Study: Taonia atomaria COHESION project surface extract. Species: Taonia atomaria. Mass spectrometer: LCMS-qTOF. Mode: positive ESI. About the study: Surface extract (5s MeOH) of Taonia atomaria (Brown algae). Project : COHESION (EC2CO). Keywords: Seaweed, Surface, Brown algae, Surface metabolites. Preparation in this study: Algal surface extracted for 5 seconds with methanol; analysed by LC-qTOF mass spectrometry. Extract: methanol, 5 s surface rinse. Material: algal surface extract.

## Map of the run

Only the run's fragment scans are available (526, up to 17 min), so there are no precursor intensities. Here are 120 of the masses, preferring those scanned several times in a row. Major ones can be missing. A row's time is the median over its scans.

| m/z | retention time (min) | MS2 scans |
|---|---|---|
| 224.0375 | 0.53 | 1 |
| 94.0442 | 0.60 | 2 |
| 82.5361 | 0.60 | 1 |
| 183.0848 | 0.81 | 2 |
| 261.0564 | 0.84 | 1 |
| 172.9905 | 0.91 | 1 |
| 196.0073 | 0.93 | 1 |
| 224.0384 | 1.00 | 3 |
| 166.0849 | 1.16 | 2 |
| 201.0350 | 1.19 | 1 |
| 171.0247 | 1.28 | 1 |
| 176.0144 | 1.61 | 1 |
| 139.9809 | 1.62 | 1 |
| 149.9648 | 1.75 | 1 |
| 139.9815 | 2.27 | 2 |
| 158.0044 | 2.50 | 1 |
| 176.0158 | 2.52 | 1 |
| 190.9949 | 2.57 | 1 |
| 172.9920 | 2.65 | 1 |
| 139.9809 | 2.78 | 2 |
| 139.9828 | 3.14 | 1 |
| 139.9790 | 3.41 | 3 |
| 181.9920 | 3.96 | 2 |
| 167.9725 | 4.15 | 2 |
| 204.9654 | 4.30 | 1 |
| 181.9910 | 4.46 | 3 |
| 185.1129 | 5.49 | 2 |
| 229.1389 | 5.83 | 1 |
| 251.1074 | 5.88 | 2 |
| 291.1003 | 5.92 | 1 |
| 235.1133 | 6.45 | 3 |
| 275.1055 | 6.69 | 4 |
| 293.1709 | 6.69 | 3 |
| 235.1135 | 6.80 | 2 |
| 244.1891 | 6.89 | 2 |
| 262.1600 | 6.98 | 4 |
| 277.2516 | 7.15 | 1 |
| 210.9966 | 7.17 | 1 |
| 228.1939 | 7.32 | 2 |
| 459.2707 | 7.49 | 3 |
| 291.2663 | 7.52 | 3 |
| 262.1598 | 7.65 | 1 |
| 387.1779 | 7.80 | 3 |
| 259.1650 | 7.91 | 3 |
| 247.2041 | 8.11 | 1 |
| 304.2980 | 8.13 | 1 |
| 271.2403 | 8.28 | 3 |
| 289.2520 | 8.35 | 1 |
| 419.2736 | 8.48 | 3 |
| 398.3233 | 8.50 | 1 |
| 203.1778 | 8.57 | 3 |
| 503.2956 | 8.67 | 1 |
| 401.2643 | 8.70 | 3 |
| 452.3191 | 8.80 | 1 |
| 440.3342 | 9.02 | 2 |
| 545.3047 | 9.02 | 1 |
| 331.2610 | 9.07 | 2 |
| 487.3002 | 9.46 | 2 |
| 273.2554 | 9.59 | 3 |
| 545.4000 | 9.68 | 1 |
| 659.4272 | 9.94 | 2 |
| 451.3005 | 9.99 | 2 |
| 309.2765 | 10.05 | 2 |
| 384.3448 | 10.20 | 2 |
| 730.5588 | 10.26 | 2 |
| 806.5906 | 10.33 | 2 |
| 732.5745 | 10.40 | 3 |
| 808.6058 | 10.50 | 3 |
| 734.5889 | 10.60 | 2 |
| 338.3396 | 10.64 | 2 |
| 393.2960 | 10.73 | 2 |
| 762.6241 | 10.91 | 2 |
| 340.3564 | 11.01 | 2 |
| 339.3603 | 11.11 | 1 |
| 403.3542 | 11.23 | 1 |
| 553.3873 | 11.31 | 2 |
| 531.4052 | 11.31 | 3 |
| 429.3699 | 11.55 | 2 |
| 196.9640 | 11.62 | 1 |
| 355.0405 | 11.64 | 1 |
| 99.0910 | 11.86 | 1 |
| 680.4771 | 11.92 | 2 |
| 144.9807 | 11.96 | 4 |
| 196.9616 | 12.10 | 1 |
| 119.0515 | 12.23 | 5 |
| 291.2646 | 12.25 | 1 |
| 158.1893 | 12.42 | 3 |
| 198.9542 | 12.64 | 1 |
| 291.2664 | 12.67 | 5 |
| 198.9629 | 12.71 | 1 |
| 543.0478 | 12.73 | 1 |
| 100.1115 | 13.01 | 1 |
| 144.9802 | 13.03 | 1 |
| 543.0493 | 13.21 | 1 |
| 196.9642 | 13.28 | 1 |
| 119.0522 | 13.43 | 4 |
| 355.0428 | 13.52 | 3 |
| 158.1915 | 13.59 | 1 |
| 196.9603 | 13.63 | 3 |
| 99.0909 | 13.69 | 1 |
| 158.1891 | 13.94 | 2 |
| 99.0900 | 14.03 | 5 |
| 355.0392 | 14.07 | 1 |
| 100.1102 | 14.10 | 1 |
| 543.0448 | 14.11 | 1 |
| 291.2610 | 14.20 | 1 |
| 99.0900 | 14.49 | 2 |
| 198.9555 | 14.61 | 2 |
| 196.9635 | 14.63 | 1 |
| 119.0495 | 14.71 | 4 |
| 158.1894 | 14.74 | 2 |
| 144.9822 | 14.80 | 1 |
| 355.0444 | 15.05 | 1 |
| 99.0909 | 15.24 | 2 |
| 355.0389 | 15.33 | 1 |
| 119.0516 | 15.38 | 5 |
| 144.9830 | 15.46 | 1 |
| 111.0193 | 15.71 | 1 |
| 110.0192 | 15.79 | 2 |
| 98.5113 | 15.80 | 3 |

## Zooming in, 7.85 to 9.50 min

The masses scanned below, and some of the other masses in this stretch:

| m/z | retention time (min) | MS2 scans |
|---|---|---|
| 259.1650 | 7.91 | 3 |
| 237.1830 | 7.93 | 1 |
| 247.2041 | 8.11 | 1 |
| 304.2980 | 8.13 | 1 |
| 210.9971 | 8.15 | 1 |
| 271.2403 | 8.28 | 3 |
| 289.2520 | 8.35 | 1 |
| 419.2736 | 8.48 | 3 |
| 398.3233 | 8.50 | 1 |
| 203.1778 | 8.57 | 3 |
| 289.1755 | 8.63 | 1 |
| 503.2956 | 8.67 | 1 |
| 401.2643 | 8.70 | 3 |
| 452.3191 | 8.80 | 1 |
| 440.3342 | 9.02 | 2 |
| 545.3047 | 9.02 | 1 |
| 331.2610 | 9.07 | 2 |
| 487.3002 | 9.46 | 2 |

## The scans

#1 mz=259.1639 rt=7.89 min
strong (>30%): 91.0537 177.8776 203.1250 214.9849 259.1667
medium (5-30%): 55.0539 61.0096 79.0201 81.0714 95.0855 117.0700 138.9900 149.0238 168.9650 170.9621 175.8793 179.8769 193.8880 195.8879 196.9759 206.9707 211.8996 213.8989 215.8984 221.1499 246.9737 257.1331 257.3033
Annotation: Tentative composition C15H24NaO2+. This ion alone may not settle the call. Much of the strong signal is not assigned to this ion.

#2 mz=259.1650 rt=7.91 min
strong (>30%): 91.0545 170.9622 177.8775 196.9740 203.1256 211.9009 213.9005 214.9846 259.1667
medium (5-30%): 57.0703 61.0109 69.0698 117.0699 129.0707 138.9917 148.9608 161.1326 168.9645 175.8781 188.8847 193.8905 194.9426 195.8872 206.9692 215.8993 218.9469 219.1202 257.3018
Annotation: Tentative composition C15H24NaO2+. This ion alone may not settle the call. Much of the strong signal is not assigned to this ion.

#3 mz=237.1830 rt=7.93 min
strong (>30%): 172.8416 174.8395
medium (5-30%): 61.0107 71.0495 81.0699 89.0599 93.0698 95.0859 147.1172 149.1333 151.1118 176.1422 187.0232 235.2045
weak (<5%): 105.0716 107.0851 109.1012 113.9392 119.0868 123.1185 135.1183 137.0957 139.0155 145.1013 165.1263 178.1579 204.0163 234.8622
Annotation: Ion C15H25O2+, likely [M+H]+ of C15H24O2; structure open. Much of the strong signal is not assigned to this ion.

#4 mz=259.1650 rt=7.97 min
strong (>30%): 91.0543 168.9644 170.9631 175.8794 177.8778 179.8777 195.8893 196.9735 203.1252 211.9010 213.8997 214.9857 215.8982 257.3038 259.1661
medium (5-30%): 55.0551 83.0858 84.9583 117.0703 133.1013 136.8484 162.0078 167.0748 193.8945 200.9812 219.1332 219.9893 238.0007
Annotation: Elutes with scan 3, and together they fit one molecule, C15H24O2, as [M+H]+ there and [M+Na]+ here. The ion is then C15H24NaO2+.

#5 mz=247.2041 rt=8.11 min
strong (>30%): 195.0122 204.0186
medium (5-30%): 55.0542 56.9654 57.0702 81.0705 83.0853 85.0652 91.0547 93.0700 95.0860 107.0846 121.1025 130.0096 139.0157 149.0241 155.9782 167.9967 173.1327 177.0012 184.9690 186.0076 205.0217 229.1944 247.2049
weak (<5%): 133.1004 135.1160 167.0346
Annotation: Tentative composition C17H27O+. Much of the strong signal is not assigned to this ion.

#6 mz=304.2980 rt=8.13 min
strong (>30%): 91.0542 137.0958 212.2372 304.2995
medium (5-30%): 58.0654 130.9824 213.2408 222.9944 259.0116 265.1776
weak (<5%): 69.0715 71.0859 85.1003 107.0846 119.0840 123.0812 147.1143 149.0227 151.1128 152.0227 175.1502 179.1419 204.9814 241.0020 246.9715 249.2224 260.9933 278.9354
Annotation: Ion formula C21H38N+; adduct and structure open. Confidence 1.00. Class: Benzene and substituted derivatives.
Peaks:
  58.0654: C3H8N+
  91.0542: C7H7+
  212.2372: C14H30N+ loss of C7H8
  304.2995: C21H38N+ (precursor)

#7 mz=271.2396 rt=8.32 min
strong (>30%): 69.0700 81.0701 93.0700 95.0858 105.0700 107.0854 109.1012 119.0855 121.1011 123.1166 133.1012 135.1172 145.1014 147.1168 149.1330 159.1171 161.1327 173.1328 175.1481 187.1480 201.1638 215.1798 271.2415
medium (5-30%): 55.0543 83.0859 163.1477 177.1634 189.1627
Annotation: Ion formula C20H31+; adduct and structure open. Confidence 1.00.
Peaks:
  55.0543: C4H7+
  69.0700: C5H9+
  81.0701: C6H9+
  83.0859: C6H11+
  93.0700: C7H9+
  95.0858: C7H11+
  105.0700: C8H9+
  107.0854: C8H11+
  109.1012: C8H13+
  119.0855: C9H11+
  121.1011: C9H13+
  123.1166: C9H15+
  133.1012: C10H13+
  135.1172: C10H15+
  145.1014: C11H13+
  147.1168: C11H15+
  149.1330: C11H17+
  159.1171: C12H15+
  161.1327: C12H17+
  163.1477: C12H19+
  173.1328: C13H17+ loss of C7H14
  175.1481: C13H19+ loss of C7H12
  177.1634: C13H21+ loss of C7H10
  187.1480: C14H19+ loss of C6H12
  189.1627: C14H21+ loss of C6H10
  201.1638: C15H21+ loss of C5H10
  215.1798: C16H23+ loss of C4H8
  271.2415: C20H31+ (precursor)

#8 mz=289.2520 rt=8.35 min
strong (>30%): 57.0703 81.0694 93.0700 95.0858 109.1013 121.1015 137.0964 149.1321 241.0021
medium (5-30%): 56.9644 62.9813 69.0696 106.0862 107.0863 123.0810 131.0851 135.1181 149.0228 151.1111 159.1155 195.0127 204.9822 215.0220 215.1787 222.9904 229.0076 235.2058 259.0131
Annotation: Ion formula C20H33O+; adduct and structure open. Confidence 0.99.
Peaks:
  57.0703: C4H9+
  69.0696: C5H9+
  81.0694: C6H9+
  93.0700: C7H9+
  95.0858: C7H11+
  107.0863: C8H11+
  109.1013: C8H13+
  121.1015: C9H13+
  123.0810: C8H11O+
  131.0851: C10H11+
  137.0964: C9H13O+
  149.1321: C11H17+
  151.1111: C10H15O+
  215.1787: C16H23+ loss of C4H10O
  235.2058: C16H27O+ loss of C4H6

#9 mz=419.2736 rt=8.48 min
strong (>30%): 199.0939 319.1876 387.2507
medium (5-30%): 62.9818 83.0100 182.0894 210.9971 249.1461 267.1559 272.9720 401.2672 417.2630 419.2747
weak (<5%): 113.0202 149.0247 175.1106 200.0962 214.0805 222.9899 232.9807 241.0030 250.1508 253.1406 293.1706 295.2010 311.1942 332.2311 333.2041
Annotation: Ion C23H40NaO5+, likely [M+Na]+ of C23H40O5; structure open. Confidence 0.75.
Peaks:
  83.0100: C2H4NaO2+
  199.0939: C8H16NaO4+
  249.1461: C13H22NaO3+
  267.1559: C13H24NaO4+
  319.1876: C17H28NaO4+
  387.2507: C22H36NaO4+ loss of CH4O
  401.2672: C23H38NaO4+ loss of H2O
  419.2747: C23H40NaO5+ (precursor)

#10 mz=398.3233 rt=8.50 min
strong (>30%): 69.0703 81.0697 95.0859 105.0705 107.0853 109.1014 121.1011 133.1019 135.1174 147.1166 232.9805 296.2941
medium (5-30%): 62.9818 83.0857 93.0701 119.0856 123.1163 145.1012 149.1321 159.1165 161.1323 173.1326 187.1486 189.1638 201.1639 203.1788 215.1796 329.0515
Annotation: Ion formula C23H44NO4+; adduct and structure open. Confidence 0.98. Class: Prenol lipids.
Peaks:
  69.0703: C5H9+
  81.0697: C6H9+
  83.0857: C6H11+
  93.0701: C7H9+
  95.0859: C7H11+
  105.0705: C8H9+
  107.0853: C8H11+
  109.1014: C8H13+
  119.0856: C9H11+
  121.1011: C9H13+
  123.1163: C9H15+
  133.1019: C10H13+
  135.1174: C10H15+
  145.1012: C11H13+
  147.1166: C11H15+
  149.1321: C11H17+
  159.1165: C12H15+
  161.1323: C12H17+
  173.1326: C13H17+
  187.1486: C14H19+
  189.1638: C14H21+
  201.1639: C15H21+
  203.1788: C15H23+
  215.1796: C16H23+
  296.2941: C19H38NO+

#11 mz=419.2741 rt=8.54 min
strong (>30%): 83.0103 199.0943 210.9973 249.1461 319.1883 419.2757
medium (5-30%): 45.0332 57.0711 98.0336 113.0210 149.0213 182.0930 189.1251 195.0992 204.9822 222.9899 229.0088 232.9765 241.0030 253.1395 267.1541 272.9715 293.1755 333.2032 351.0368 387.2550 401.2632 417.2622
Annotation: Ion C23H40NaO5+, likely [M+Na]+ of C23H40O5; structure open. Confidence 0.73.
Peaks:
  45.0332: C2H5O+
  83.0103: C2H4NaO2+
  113.0210: C3H6NaO3+
  149.0213: C6H6NaO3+
  189.1251: C11H18NaO+
  195.0992: C9H16NaO3+
  199.0943: C8H16NaO4+
  249.1461: C13H22NaO3+
  293.1755: C17H25O4+
  319.1883: C17H28NaO4+
  333.2032: C18H30NaO4+ loss of C5H10O
  419.2757: C23H40NaO5+ (precursor)

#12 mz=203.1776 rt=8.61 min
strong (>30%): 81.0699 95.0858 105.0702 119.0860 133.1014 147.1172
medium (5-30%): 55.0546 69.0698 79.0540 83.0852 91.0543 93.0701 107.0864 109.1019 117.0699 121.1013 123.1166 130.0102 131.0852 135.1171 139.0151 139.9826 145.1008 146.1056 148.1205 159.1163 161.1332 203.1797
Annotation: Ion formula C15H23+; adduct and structure open. Confidence 1.00.
Peaks:
  55.0546: C4H7+
  69.0698: C5H9+
  79.0540: C6H7+
  81.0699: C6H9+
  83.0852: C6H11+
  91.0543: C7H7+
  93.0701: C7H9+
  95.0858: C7H11+
  105.0702: C8H9+ loss of C7H14
  107.0864: C8H11+ loss of C7H12
  109.1019: C8H13+ loss of C7H10
  117.0699: C9H9+ loss of C6H14
  119.0860: C9H11+ loss of C6H12
  121.1013: C9H13+ loss of C6H10
  123.1166: C9H15+ loss of C6H8
  131.0852: C10H11+ loss of C5H12
  133.1014: C10H13+ loss of C5H10
  135.1171: C10H15+ loss of C5H8
  145.1008: C11H13+ loss of C4H10
  147.1172: C11H15+ loss of C4H8
  159.1163: C12H15+ loss of C3H8
  161.1332: C12H17+ loss of C3H6
  203.1797: C15H23+ (precursor)

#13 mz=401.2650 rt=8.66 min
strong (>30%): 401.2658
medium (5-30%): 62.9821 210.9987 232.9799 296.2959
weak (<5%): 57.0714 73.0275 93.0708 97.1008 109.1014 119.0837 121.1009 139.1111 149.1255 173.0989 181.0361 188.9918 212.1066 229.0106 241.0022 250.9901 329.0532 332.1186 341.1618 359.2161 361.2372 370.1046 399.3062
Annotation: Small ions: 121.1009 C9H13+, 109.1014 C8H13+, 97.1008 C7H13+, 93.0708 C7H9+, 73.0275 C3H5O2+. No confident formula. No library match.

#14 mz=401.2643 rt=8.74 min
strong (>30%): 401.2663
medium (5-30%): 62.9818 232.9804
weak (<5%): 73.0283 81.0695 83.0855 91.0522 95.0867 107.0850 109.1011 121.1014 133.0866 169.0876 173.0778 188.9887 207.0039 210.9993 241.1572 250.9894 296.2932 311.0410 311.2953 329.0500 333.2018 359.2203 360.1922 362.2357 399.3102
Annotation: Losses from the precursor: C3H6 to 359.2203. Small ions: 133.0866 C6H13O3+, 121.1014 C9H13+, 109.1011 C8H13+, 107.0850 C8H11+, 83.0855 C6H11+, 81.0695 C6H9+, 73.0283 C3H5O2+. No confident formula. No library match.

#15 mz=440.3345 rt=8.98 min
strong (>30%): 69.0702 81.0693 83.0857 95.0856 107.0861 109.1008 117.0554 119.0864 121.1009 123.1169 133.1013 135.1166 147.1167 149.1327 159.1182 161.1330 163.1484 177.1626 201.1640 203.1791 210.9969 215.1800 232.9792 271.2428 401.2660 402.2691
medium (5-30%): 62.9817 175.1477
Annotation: Tentative composition C25H46NO5+. Confidence 0.79.
Peaks:
  69.0702: C5H9+
  81.0693: C6H9+
  83.0857: C6H11+
  95.0856: C7H11+
  107.0861: C8H11+
  109.1008: C8H13+
  117.0554: C5H9O3+
  119.0864: C9H11+
  121.1009: C9H13+
  123.1169: C9H15+
  133.1013: C10H13+
  135.1166: C10H15+
  147.1167: C11H15+
  149.1327: C11H17+
  161.1330: C12H17+
  163.1484: C12H19+
  175.1477: C13H19+
  201.1640: C15H21+
  203.1791: C15H23+
  215.1800: C16H23+

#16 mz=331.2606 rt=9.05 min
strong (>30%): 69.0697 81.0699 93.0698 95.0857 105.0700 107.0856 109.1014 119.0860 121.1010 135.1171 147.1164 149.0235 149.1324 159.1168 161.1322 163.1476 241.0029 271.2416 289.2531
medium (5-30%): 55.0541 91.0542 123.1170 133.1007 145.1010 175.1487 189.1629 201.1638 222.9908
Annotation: Ion C22H35O2+, likely [M+H]+ of C22H34O2; structure open. Confidence 0.81.
Peaks:
  55.0541: C4H7+
  69.0697: C5H9+
  81.0699: C6H9+
  91.0542: C7H7+
  93.0698: C7H9+
  95.0857: C7H11+
  105.0700: C8H9+
  107.0856: C8H11+
  109.1014: C8H13+
  119.0860: C9H11+
  121.1010: C9H13+
  123.1170: C9H15+
  133.1007: C10H13+
  135.1171: C10H15+
  145.1010: C11H13+
  147.1164: C11H15+
  149.1324: C11H17+
  159.1168: C12H15+
  161.1322: C12H17+
  163.1476: C12H19+
  175.1487: C13H19+
  189.1629: C14H21+
  201.1638: C15H21+
  271.2416: C20H31+ loss of C2H4O2
  289.2531: C20H33O+ loss of C2H2O

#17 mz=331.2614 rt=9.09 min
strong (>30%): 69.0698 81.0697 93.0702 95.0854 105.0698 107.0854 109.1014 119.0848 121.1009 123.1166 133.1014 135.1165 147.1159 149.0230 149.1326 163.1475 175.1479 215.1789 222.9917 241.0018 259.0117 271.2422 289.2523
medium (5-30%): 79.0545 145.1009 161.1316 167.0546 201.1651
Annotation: Ion formula C22H35O2+; adduct and structure open. Confidence 0.99.
Peaks:
  69.0698: C5H9+
  79.0545: C6H7+
  81.0697: C6H9+
  93.0702: C7H9+
  95.0854: C7H11+
  105.0698: C8H9+
  107.0854: C8H11+
  109.1014: C8H13+
  119.0848: C9H11+
  121.1009: C9H13+
  123.1166: C9H15+
  133.1014: C10H13+
  135.1165: C10H15+
  145.1009: C11H13+
  147.1159: C11H15+
  149.1326: C11H17+
  161.1316: C12H17+
  163.1475: C12H19+
  175.1479: C13H19+
  215.1789: C16H23+
  271.2422: C20H31+ loss of C2H4O2
  289.2523: C20H33O+ loss of C2H2O

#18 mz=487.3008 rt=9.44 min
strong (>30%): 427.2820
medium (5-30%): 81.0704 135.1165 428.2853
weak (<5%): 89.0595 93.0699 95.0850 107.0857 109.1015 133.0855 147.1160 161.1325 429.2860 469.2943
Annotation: Ion C27H44NaO6+, likely [M+Na]+ of C27H44O6; structure open. A better scan would help confirm this. Confidence 0.78.
Peaks:
  81.0704: C6H9+
  95.0850: C7H11+
  135.1165: C10H15+
  427.2820: C25H40NaO4+ loss of C2H4O2
  469.2943: C27H42NaO5+ loss of H2O

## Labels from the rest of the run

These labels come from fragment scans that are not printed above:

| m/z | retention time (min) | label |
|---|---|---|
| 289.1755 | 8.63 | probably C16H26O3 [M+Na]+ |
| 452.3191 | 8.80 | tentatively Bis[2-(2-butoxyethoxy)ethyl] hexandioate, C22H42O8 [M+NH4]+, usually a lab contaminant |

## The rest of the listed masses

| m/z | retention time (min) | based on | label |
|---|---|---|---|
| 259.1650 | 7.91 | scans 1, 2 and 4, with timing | probably [M+Na]+ of the molecule that gives 237.1830 (C15H24O2) |
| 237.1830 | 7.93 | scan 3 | probably C15H24O2 [M+H]+ (the spectrum may be mixed) |
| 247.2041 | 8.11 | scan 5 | tentatively C17H27O+ (the spectrum may be mixed) |
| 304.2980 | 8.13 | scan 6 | C21H38N+ |
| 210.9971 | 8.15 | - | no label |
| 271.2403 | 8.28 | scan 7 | C20H31+ |
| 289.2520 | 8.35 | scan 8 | C20H33O+ |
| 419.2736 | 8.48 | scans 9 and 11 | probably C23H40O5 [M+Na]+ |
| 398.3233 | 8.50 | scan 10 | C23H44NO4+ |
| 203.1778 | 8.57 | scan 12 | C15H23+ |
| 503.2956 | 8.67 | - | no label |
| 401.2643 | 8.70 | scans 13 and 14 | no label |
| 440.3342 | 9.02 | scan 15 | tentatively C25H46NO5+ |
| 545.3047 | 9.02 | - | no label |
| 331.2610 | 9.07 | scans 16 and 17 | probably C22H34O2 [M+H]+ |
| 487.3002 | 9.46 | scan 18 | probably C27H44O6 [M+Na]+ |

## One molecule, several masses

- At 7.93 min, 2 masses probably come from one molecule, C15H24O2: 237.1830 [M+H]+ and 259.1650 [M+Na]+.